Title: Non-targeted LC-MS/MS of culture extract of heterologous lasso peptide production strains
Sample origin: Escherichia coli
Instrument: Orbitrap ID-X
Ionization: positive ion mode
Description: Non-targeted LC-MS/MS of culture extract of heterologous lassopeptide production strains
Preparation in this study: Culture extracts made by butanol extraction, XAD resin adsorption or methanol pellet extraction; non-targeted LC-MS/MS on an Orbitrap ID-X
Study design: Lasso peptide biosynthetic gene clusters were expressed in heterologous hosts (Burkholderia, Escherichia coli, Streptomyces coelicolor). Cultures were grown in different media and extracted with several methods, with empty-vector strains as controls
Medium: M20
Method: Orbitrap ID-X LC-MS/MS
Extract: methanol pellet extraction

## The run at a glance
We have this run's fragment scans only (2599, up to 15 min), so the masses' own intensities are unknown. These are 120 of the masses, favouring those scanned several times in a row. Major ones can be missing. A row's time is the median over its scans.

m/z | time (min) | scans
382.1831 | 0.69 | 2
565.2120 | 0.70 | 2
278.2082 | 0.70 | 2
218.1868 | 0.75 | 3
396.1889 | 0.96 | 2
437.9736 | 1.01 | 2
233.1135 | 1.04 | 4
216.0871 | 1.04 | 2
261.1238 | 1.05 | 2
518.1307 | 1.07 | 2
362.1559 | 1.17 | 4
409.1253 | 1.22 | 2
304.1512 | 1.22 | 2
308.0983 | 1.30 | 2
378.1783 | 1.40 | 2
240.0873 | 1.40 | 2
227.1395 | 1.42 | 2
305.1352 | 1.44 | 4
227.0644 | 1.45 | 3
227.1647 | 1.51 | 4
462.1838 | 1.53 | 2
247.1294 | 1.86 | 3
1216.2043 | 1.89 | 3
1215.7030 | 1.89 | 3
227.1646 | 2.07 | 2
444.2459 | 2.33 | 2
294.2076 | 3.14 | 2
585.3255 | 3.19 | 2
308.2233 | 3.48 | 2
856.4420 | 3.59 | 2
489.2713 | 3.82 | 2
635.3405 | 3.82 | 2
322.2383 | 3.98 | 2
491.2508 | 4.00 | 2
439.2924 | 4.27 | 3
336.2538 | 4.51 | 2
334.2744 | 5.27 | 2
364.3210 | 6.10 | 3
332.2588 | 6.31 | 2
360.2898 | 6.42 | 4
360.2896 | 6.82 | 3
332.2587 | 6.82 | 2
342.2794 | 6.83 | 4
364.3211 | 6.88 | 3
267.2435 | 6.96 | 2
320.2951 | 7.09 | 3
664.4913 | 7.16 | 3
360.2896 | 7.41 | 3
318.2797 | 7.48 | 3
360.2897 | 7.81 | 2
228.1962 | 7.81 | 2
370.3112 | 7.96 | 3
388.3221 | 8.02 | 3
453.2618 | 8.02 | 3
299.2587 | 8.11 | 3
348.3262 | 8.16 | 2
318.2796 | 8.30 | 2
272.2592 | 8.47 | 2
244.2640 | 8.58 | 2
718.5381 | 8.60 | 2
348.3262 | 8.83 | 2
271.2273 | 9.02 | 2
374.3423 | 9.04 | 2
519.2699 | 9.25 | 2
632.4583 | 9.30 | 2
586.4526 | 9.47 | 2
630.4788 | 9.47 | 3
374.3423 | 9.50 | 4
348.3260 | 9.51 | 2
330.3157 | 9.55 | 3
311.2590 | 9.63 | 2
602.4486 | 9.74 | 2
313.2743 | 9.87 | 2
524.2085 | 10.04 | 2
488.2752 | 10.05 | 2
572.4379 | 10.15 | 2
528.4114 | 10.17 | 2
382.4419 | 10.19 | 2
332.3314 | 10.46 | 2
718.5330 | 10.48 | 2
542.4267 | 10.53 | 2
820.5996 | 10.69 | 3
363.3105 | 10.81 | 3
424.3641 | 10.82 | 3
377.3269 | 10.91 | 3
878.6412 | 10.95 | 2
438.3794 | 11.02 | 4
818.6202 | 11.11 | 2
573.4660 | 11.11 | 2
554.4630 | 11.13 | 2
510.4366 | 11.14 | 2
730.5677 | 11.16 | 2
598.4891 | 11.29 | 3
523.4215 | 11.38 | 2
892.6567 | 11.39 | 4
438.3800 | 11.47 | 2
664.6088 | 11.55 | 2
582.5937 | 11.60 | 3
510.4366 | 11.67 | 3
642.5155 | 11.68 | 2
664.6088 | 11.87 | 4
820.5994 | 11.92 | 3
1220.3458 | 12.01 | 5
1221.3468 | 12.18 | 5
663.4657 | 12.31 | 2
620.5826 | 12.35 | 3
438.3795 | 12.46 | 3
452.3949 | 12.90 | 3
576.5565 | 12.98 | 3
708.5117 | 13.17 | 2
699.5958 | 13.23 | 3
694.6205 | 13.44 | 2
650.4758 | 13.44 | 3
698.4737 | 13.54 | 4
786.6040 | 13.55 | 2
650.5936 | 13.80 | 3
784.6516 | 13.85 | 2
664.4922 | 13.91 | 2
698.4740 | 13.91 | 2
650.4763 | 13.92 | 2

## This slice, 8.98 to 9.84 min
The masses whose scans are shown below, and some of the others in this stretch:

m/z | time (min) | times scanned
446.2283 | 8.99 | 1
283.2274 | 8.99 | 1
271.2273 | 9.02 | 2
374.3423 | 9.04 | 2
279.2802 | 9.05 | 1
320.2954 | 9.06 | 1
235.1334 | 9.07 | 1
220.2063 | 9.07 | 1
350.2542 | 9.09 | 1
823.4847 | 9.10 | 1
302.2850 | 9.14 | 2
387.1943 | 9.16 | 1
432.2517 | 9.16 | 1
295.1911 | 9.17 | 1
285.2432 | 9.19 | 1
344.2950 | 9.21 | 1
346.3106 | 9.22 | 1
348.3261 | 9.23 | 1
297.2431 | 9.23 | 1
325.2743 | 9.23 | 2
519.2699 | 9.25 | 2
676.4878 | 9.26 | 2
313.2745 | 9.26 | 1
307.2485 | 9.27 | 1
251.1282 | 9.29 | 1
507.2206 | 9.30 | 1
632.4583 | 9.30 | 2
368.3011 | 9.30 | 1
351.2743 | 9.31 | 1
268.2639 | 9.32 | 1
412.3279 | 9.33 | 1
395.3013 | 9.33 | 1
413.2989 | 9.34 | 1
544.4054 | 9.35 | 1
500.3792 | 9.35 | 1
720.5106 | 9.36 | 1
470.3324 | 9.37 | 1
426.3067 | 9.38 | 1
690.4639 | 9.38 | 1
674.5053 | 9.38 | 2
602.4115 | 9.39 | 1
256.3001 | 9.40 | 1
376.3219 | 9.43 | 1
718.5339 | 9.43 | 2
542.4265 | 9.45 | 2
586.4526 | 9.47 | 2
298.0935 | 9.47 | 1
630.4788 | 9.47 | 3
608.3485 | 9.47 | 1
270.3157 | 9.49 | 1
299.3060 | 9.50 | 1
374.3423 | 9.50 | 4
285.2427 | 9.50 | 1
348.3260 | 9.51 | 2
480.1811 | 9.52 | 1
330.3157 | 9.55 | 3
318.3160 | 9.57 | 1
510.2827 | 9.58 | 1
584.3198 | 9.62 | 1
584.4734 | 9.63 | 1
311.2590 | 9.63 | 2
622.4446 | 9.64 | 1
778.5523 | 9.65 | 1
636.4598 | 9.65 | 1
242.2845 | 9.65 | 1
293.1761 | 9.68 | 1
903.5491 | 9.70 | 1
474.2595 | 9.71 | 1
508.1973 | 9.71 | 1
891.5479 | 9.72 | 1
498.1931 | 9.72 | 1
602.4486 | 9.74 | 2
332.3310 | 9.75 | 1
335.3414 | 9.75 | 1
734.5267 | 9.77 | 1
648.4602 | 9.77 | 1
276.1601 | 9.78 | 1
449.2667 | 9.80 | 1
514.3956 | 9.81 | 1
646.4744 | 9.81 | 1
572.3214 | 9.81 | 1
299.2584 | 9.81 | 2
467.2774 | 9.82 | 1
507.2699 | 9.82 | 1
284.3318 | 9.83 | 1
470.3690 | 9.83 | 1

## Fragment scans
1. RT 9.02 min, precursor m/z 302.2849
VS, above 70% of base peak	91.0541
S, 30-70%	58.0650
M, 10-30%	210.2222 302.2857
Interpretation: The ion is C21H36N+. Confidence 1.00. Class: Benzene and substituted derivatives.
Fragment ions:
- 302.2857 precursor
- 210.2222 C14H28N+ (C7H8 lost)
- 91.0541 C7H7+
- 58.0650 C3H8N+

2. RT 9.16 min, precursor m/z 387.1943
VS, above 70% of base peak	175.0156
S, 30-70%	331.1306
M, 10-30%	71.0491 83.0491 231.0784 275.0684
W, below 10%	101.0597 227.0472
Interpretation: Precursor loses C4H8 to 331.1306. Small ions: 101.0597 C5H9O2+, 83.0491 C5H7O+, 71.0491 C4H7O+. Candidate ion formulas, none certain: C19H32O6P+ 0.19.

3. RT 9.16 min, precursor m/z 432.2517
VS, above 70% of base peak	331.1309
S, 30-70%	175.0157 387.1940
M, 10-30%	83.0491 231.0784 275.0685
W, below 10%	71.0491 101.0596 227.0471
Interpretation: Precursor loses C2H7N to 387.1940. Candidate ion formulas, none certain: C21H39NO6P+ 0.54. Under C21H39NO6P+: assigned ions: 387.1940 C19H32O6P+, 331.1309 C15H24O6P+, 275.0685 C11H16O6P+, 231.0784 C10H16O4P+, 175.0157 C6H8O4P+, 101.0596 C5H9O2+, 83.0491 C5H7O+, 71.0491 C4H7O+.

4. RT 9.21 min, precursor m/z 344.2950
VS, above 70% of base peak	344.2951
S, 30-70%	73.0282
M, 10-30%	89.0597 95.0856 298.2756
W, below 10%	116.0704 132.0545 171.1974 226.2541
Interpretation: Tentative composition C23H38NO+. Another ion of the same compound would help confirm this.

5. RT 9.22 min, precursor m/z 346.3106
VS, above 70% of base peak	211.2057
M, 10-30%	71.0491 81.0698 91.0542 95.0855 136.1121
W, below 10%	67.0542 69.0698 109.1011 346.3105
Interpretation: Ion C23H40NO+, likely [M]+ of C23H40NO; structure open. Confidence 0.97. Class: Benzene and substituted derivatives.
Chance of each structure for C23H40NO [M]+:
- CCCCCCCCCCC(=O)CCC[N+](C)(C)Cc1ccccc1 (in silico) (17%)
- something else (83%)
Fragment ions:
- 346.3105 precursor
- 211.2057 C14H27O+
- 136.1121 C9H14N+
- 109.1011 C8H13+
- 95.0855 C7H11+
- 91.0542 C7H7+
- 81.0698 C6H9+
- 71.0491 C4H7O+
- 69.0698 C5H9+
- 67.0542 C5H7+

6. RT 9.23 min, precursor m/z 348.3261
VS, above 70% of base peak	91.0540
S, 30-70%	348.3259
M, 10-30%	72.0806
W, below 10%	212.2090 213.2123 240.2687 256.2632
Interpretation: Ion C23H42NO+, likely [M]+ of C23H42NO; structure open. Confidence 0.87. Class: Benzene and substituted derivatives.
Fragment ions:
- 348.3259 precursor
- 240.2687 C16H34N+
- 91.0540 C7H7+
- 72.0806 C4H10N+

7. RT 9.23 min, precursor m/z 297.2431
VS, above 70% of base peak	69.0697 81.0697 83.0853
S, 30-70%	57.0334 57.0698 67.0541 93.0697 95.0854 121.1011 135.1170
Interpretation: A weak lead: MG 15:1, C18H34O4, [M+H-H2O]+. Confidence 0.55.
Fragment ions:
- 135.1170 C10H15+
- 121.1011 C9H13+
- 95.0854 C7H11+
- 93.0697 C7H9+
- 83.0853 C6H11+
- 81.0697 C6H9+
- 69.0697 C5H9+
- 67.0541 C5H7+
- 57.0698 C4H9+
- 57.0334 C3H5O+

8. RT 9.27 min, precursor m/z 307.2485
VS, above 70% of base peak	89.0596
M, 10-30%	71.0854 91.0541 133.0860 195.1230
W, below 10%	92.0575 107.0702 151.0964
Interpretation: [M+H]+ of C16H34O5; best candidate, uncertain: CCCCCCCCOCCOCCOCCOCCO. Confidence 0.69. Class: Organooxygen compounds.
Chance of each structure for C16H34O5 [M+H]+:
- CCCCCCCCOCCOCCOCCOCCO (69%)
- something else (31%)
Fragment ions:
- 195.1230 C8H19O5+
- 133.0860 C6H13O3+
- 91.0541 C7H7+
- 89.0596 C4H9O2+
- 71.0854 C5H11+

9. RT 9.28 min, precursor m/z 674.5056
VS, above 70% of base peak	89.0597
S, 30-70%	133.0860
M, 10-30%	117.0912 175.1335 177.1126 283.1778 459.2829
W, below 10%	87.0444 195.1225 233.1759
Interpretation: Tentative composition C33H72NO12+. Confidence 0.62.
Chance of each structure for C33H68O12 [M+NH4]+:
- CCCCCCCCCCCOCCOCCOCCOCCOCCOCCOCCOCCOCCOCCOCCO (22%)
- something else (78%)
Fragment ions:
- 283.1778 C15H25NO4+•
- 195.1225 C8H19O5+
- 177.1126 C8H17O4+
- 175.1335 C9H19O3+
- 133.0860 C6H13O3+
- 117.0912 C6H13O2+
- 89.0597 C4H9O2+
- 87.0444 C4H7O2+

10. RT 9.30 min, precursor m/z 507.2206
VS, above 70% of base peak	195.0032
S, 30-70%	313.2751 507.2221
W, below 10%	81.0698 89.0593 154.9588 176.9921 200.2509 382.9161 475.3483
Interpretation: Small ions: 89.0593 C4H9O2+, 81.0698 C6H9+.

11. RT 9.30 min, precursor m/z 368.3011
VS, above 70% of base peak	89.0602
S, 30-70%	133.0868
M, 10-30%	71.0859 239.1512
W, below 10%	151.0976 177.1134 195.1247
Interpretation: [M+NH4]+ of C18H38O6, probably 3,6,9,12,15-Pentaoxatricosan-1-ol, CCCCCCCCOCCOCCOCCOCCOCCO. Confidence 0.71. Class: Organooxygen compounds.
Chance of each structure for C18H38O6 [M+NH4]+:
- 3,6,9,12,15-Pentaoxatricosan-1-ol, CCCCCCCCOCCOCCOCCOCCOCCO (71%)
- something else (29%)
Fragment ions:
- 89.0602 C4H9O2+ (piece *CCOCCO)
- 71.0859 C5H11+ (piece *CCCCC)

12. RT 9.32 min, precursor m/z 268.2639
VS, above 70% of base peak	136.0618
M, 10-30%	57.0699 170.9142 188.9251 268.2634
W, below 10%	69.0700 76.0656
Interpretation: The ion is C17H34NO+. A better scan would help confirm this. Much of the strong signal is not assigned to this ion.

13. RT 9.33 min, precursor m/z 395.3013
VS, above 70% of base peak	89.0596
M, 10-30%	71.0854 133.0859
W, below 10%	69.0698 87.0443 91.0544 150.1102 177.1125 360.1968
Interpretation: Ion C20H43O7+, likely [M+H]+ of C20H42O7; structure open. Confidence 0.98. Class: Organooxygen compounds.
Chance of each structure for C20H42O7 [M+H]+:
- CCCCCCCCOCCOCCOCCOCCOCCOCCO (46%)
- something else (54%)
Fragment ions:
- 177.1125 C8H17O4+
- 133.0859 C6H13O3+
- 91.0544 C7H7+
- 89.0596 C4H9O2+
- 87.0443 C4H7O2+
- 71.0854 C5H11+

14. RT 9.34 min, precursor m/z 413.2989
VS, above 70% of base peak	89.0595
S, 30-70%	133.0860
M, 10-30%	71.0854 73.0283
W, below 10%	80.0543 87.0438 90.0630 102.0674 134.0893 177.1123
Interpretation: Small ions: 133.0860 C6H13O3+, 89.0595 C4H9O2+, 87.0438 C4H7O2+, 73.0283 C3H5O2+, 71.0854 C5H11+. Possible markers: 133.0860 (polyethylene glycol unit), 89.0595 (polyethylene glycol unit).

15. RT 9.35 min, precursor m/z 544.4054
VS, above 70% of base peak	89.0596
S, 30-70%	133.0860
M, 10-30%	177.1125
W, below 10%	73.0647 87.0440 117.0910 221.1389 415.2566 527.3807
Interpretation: [M+NH4]+ of C26H54O10; best candidate, uncertain: CCCCCCCCOCCOCCOCCOCCOCCOCCOCCOCCOCCO. Confidence 0.66. Class: Organooxygen compounds.
Chance of each structure for C26H54O10 [M+NH4]+:
- CCCCCCCCOCCOCCOCCOCCOCCOCCOCCOCCOCCO (66%)
- CCCCC(CC)COCCOCCOCCOCCOCCOCCOCCOCCOCCO (4%)
- something else (30%)
Fragment ions:
- 177.1125 C8H17O4+
- 133.0860 C6H13O3+
- 117.0910 C6H13O2+
- 89.0596 C4H9O2+
- 87.0440 C4H7O2+

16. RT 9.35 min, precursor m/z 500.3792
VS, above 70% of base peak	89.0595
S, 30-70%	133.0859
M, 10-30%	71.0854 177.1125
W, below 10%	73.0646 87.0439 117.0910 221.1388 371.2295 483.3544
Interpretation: [M+NH4]+ of C24H50O9; best candidate, uncertain: CCCCCCCCOCCOCCOCCOCCOCCOCCOCCOCCO. Confidence 0.65. Class: Organooxygen compounds.
Chance of each structure for C24H50O9 [M+NH4]+:
- CCCCCCCCOCCOCCOCCOCCOCCOCCOCCOCCO (65%)
- something else (35%)
Fragment ions:
- 177.1125 C8H17O4+
- 133.0859 C6H13O3+
- 117.0910 C6H13O2+
- 89.0595 C4H9O2+
- 87.0439 C4H7O2+
- 71.0854 C5H11+

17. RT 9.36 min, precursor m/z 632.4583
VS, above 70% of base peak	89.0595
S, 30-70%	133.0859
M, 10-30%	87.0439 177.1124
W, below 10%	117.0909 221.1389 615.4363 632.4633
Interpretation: [M+NH4]+ of C30H62O12; best candidate, uncertain: CCCCCCCCOCCOCCOCCOCCOCCOCCOCCOCCOCCOCCOCCO. Confidence 0.61. Class: Organooxygen compounds.
Chance of each structure for C30H62O12 [M+NH4]+:
- CCCCCCCCOCCOCCOCCOCCOCCOCCOCCOCCOCCOCCOCCO (61%)
- something else (39%)
Fragment ions:
- 632.4633 precursor
- 177.1124 C8H17O4+
- 133.0859 C6H13O3+
- 117.0909 C6H13O2+
- 89.0595 C4H9O2+
- 87.0439 C4H7O2+

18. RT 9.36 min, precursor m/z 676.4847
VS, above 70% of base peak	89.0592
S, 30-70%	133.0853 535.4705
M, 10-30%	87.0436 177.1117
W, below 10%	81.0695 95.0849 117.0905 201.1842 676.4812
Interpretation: [M+NH4]+ of C32H66O13; best candidate, uncertain: CCCCCCCCOCCOCCOCCOCCOCCOCCOCCOCCOCCOCCOCCOCCO. Confidence 0.52. Class: Organooxygen compounds.
Chance of each structure for C32H66O13 [M+NH4]+:
- CCCCCCCCOCCOCCOCCOCCOCCOCCOCCOCCOCCOCCOCCOCCO (52%)
- something else (48%)
Fragment ions:
- 676.4812 precursor
- 201.1842 C12H25O2+
- 177.1117 C8H17O4+
- 133.0853 C6H13O3+
- 117.0905 C6H13O2+
- 95.0849 C7H11+
- 89.0592 C4H9O2+
- 87.0436 C4H7O2+
- 81.0695 C6H9+

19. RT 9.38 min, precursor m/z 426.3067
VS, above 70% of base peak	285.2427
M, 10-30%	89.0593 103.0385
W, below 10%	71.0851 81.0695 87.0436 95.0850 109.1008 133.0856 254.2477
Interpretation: Ion C20H44NO8+, likely [M+NH4]+ of C20H40O8; structure open. Confidence 0.90. Class: Carboxylic acids and derivatives. A better scan would help confirm this.
Fragment ions:
- 285.2427 C17H33O3+
- 133.0856 C6H13O3+
- 109.1008 C8H13+
- 103.0385 C4H7O3+
- 95.0850 C7H11+
- 89.0593 C4H9O2+
- 87.0436 C4H7O2+
- 81.0695 C6H9+
- 71.0851 C5H11+

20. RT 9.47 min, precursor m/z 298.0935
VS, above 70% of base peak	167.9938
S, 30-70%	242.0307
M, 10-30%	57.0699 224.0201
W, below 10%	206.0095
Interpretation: Ion C14H20NO2S2+, likely [M+H]+ of C14H19NO2S2; structure open. Confidence 1.00. Class: Benzothiazoles.
Chance of each structure for C14H19NO2S2 [M+H]+:
- CC(C)(C)OCC(O)CSc1nc2ccccc2s1 (in silico) (16%)
- something else (84%)
Fragment ions:
- 242.0307 C10H12NO2S2+ (C4H8 lost)
- 224.0201 C10H10NOS2+ (C4H10O lost)
- 167.9938 C7H6NS2+
- 57.0699 C4H9+

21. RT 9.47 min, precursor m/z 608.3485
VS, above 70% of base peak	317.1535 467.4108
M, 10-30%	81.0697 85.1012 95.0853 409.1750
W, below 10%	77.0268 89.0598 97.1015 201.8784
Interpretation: Small ions: 97.1015 C7H13+, 95.0853 C7H11+, 89.0598 C4H9O2+, 85.1012 C6H13+, 81.0697 C6H9+.

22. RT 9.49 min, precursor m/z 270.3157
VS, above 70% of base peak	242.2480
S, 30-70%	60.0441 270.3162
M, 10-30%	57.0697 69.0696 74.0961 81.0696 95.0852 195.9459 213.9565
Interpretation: Tentative composition C18H40N+. The call may need more than this one scan.

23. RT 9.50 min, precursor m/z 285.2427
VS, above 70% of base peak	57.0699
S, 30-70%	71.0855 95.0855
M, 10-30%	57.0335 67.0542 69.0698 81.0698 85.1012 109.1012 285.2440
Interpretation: The ion is C17H33O3+. Confidence 1.00. Class: Glycerolipids.
Fragment ions:
- 285.2440 precursor
- 109.1012 C8H13+
- 95.0855 C7H11+
- 85.1012 C6H13+
- 81.0698 C6H9+
- 71.0855 C5H11+
- 69.0698 C5H9+
- 67.0542 C5H7+
- 57.0699 C4H9+
- 57.0335 C3H5O+

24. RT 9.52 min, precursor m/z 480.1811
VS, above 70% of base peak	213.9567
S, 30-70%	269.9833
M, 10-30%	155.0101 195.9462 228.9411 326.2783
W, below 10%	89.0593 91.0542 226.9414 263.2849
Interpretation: Small ions: 91.0542 C7H7+, 89.0593 C4H9O2+.

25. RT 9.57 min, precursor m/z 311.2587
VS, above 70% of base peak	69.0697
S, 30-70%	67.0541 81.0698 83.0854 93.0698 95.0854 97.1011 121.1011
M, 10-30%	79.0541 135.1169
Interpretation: Tentative composition C19H35O3+. Confidence 0.80.
Fragment ions:
- 135.1169 C10H15+
- 121.1011 C9H13+
- 97.1011 C7H13+
- 95.0854 C7H11+
- 93.0698 C7H9+
- 83.0854 C6H11+
- 81.0698 C6H9+
- 79.0541 C6H7+
- 69.0697 C5H9+
- 67.0541 C5H7+

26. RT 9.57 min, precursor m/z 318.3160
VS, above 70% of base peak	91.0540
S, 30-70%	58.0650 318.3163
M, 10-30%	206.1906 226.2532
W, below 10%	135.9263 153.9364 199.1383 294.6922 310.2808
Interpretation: The ion is C22H40N+. Confidence 1.00. Class: Benzene and substituted derivatives.
Fragment ions:
- 318.3163 precursor
- 226.2532 C15H32N+ (C7H8 lost)
- 206.1906 C14H24N+
- 91.0540 C7H7+
- 58.0650 C3H8N+

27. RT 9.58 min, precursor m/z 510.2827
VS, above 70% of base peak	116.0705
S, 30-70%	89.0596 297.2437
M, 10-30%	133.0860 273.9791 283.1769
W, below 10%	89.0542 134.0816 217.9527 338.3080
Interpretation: Tentative composition C28H41NNaO6+. Another ion of the same compound would help confirm this. Confidence 0.72.
Fragment ions:
- 297.2437 C21H31N+•
- 283.1769 C15H25NO4+•
- 134.0816 C5H12NO3+
- 116.0705 C5H10NO2+

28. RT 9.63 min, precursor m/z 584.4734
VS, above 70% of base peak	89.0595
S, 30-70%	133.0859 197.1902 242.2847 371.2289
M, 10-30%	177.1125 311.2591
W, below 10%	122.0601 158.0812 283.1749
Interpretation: The ion is C30H66NO9+. Confidence 0.97. Class: Organooxygen compounds.
Fragment ions:
- 311.2591 C19H35O3+
- 283.1749 C12H27O7+
- 242.2847 C16H36N+
- 197.1902 C13H25O+
- 177.1125 C8H17O4+
- 158.0812 C7H12NO3+
- 133.0859 C6H13O3+
- 89.0595 C4H9O2+

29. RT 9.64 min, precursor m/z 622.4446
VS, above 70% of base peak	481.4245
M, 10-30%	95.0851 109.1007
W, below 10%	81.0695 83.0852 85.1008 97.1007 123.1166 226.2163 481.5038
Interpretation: Level 3: PE 27:0 | C32H64NO8P | [M+H]+. Sum composition; the individual chains are not resolved.
Fragment ions:
- 481.4245 C30H57O4+
- 226.2163 C14H28NO+
- 123.1166 C9H15+
- 109.1007 C8H13+
- 95.0851 C7H11+
- 85.1008 C6H13+
- 81.0695 C6H9+

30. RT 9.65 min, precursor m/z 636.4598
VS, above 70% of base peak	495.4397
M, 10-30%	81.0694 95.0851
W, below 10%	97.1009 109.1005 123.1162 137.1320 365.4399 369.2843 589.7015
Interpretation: Level 3: PE 28:0 | C33H66NO8P | [M+H]+.
Fragment ions:
- 495.4397 C31H59O4+
- 123.1162 C9H15+
- 109.1005 C8H13+
- 97.1009 C7H13+
- 95.0851 C7H11+
- 81.0694 C6H9+

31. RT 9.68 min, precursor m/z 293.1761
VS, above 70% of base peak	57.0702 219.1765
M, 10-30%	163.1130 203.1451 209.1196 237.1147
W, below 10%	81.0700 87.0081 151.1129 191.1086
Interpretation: Small ions: 87.0081 C3H3O3+, 81.0700 C6H9+, 57.0702 C4H9+.

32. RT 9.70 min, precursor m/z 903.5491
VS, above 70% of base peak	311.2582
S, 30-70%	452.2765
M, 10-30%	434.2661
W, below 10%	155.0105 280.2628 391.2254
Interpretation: The ion is C42H85N2O14P2+. Confidence 0.97. Class: Glycerophospholipids.
Fragment ions:
- 452.2765 C21H43NO7P+
- 434.2661 C21H41NO6P+
- 311.2582 C19H35O3+

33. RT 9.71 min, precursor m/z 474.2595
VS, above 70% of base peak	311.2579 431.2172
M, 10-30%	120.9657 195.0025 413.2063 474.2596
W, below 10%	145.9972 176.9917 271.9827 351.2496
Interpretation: A weak lead: LPE 16:1, C21H42NO7P, [M+Na]+. Confidence 0.51.
Fragment ions:
- 474.2596 precursor
- 431.2172 C19H37NaO7P+ (C2H5N lost)
- 413.2063 C19H35NaO6P+ (C2H7NO lost)
- 351.2496 C19H36NaO4+
- 311.2579 C19H35O3+
- 195.0025 C3H9NaO6P+
- 176.9917 C3H7NaO5P+
- 145.9972 C2H6NNaO3P+

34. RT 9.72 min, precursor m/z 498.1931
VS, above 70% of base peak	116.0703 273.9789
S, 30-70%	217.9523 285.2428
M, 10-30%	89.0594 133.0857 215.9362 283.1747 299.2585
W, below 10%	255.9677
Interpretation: Likely metal adduct ion. Confidence 0.52.

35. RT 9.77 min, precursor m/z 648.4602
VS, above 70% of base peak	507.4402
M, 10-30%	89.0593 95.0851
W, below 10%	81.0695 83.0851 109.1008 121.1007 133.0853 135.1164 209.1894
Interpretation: Lipid: PE 29:1 (C34H66NO8P, [M+H]+). Only the total of carbons and double bonds is known.
Fragment ions:
- 507.4402 C32H59O4+
- 209.1894 C14H25O+
- 135.1164 C10H15+
- 121.1007 C9H13+
- 109.1008 C8H13+
- 95.0851 C7H11+
- 83.0851 C6H11+
- 81.0695 C6H9+

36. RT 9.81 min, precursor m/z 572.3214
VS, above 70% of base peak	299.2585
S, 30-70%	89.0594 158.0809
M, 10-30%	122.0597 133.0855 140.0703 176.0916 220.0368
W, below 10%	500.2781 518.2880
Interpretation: Small ions: 158.0809 C7H12NO3+, 140.0703 C7H10NO2+, 133.0855 C6H13O3+, 122.0597 C7H8NO+, 89.0594 C4H9O2+. Possible markers: 133.0855 (polyethylene glycol unit), 89.0594 (polyethylene glycol unit).

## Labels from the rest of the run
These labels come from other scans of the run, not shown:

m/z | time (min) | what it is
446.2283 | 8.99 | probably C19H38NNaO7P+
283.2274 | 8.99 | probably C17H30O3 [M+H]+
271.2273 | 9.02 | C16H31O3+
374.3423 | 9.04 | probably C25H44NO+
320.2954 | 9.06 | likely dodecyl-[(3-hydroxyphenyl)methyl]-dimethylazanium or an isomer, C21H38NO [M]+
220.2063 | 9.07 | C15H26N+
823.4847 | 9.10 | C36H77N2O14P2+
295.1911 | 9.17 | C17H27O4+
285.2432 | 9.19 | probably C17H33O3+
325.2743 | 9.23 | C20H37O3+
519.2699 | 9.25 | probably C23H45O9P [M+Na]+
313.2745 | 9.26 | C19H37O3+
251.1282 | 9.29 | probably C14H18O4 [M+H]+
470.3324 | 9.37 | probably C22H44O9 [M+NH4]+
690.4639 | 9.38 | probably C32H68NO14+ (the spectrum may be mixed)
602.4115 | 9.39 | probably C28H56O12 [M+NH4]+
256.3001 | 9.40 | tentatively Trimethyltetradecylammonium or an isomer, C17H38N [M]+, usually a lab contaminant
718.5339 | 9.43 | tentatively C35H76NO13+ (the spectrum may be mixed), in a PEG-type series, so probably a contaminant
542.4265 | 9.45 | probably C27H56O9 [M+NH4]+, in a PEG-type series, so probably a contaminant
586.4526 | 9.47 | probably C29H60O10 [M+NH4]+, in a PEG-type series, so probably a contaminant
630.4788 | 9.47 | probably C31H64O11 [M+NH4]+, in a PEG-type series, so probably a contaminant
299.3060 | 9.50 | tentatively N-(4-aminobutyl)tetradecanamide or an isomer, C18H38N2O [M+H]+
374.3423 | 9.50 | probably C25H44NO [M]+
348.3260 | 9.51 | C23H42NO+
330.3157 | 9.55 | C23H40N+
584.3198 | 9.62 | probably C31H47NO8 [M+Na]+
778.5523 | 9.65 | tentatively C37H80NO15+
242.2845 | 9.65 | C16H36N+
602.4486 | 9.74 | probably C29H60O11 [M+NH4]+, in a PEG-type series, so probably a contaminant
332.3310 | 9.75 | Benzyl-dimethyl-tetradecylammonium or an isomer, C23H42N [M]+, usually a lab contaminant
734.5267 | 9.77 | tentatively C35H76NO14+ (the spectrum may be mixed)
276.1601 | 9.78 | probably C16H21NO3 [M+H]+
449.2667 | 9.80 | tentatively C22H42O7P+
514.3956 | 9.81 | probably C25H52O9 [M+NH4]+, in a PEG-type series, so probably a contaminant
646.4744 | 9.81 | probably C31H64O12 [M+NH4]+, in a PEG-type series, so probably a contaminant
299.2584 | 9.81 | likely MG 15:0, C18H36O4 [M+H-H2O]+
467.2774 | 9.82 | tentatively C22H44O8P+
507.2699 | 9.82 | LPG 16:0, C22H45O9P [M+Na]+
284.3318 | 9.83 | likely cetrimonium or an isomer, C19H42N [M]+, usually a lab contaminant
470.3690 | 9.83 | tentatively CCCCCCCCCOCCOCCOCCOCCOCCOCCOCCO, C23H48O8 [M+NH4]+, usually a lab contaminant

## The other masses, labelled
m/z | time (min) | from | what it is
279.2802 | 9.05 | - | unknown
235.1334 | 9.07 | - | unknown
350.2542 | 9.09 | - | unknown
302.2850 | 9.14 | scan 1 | C21H36N+
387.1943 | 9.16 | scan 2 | unknown
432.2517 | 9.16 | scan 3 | unknown
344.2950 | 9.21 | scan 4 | tentatively C23H38NO+
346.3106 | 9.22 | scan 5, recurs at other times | probably C23H40NO [M]+ (perhaps background, or a peak's tail)
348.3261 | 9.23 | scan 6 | probably C23H42NO [M]+
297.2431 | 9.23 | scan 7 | tentatively MG 15:1, C18H34O4 [M+H-H2O]+
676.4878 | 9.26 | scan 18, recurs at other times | tentatively CCCCCCCCOCCOCCOCCOCCOCCOCCOCCOCCOCCOCCOCCOCCO, C32H66O13 [M+NH4]+, usually a lab contaminant (perhaps background, or a peak's tail)
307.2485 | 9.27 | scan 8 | tentatively CCCCCCCCOCCOCCOCCOCCO, C16H34O5 [M+H]+, usually a lab contaminant
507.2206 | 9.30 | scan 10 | unknown
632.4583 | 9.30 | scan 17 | tentatively CCCCCCCCOCCOCCOCCOCCOCCOCCOCCOCCOCCOCCOCCO, C30H62O12 [M+NH4]+, usually a lab contaminant
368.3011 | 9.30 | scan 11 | likely 3,6,9,12,15-Pentaoxatricosan-1-ol, C18H38O6 [M+NH4]+, usually a lab contaminant
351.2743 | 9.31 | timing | probably [M+H]+ of the molecule that gives 368.3011 (likely 3,6,9,12,15-Pentaoxatricosan-1-ol), usually a lab contaminant
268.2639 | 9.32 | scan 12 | probably C17H34NO+ (the spectrum may be mixed)
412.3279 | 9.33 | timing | probably [M+NH4]+ of the molecule that gives 395.3013 (C20H42O7)
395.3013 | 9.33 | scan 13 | probably C20H42O7 [M+H]+
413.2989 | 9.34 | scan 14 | unknown
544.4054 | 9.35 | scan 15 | tentatively CCCCCCCCOCCOCCOCCOCCOCCOCCOCCOCCOCCO, C26H54O10 [M+NH4]+, usually a lab contaminant
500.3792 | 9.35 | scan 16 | tentatively CCCCCCCCOCCOCCOCCOCCOCCOCCOCCOCCO, C24H50O9 [M+NH4]+, usually a lab contaminant
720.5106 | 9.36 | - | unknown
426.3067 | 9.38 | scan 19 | probably C20H40O8 [M+NH4]+
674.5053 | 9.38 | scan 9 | tentatively C33H72NO12+, in a PEG-type series, so probably a contaminant
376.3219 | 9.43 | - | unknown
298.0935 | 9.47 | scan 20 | probably C14H19NO2S2 [M+H]+
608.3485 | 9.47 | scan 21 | unknown
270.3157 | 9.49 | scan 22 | tentatively C18H40N+
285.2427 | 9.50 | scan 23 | C17H33O3+
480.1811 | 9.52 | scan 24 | unknown
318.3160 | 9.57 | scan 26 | C22H40N+
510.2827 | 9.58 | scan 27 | tentatively C28H41NNaO6+
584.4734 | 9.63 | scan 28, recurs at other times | C30H66NO9+ (perhaps background, or a peak's tail)
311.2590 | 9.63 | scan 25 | tentatively C19H35O3+
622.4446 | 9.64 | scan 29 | PE 27:0, C32H64NO8P [M+H]+
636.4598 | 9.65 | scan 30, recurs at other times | PE 28:0, C33H66NO8P [M+H]+ (perhaps background, or a peak's tail)
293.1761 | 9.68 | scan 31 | unknown
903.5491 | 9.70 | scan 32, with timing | probably [2M+H]+ of the molecule that gives 474.2595 (tentatively LPE 16:1)
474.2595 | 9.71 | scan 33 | tentatively LPE 16:1, C21H42NO7P [M+Na]+
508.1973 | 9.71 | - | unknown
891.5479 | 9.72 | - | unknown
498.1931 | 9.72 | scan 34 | probably a metal adduct ion
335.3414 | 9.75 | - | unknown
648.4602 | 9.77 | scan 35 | PE 29:1, C34H66NO8P [M+H]+
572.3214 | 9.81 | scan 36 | unknown

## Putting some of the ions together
- At 9.30 min, 2 masses probably come from one molecule, likely 3,6,9,12,15-Pentaoxatricosan-1-ol (C18H38O6), usually a lab contaminant: 368.3011 [M+NH4]+ and 351.2743 [M+H]+.
- At 9.33 min, 2 masses probably come from one molecule, C20H42O7: 395.3013 [M+H]+ and 412.3279 [M+NH4]+.
- At 9.71 min, 2 masses probably come from one molecule, tentatively LPE 16:1 (C21H42NO7P): 474.2595 [M+Na]+ and 903.5491 [2M+H]+.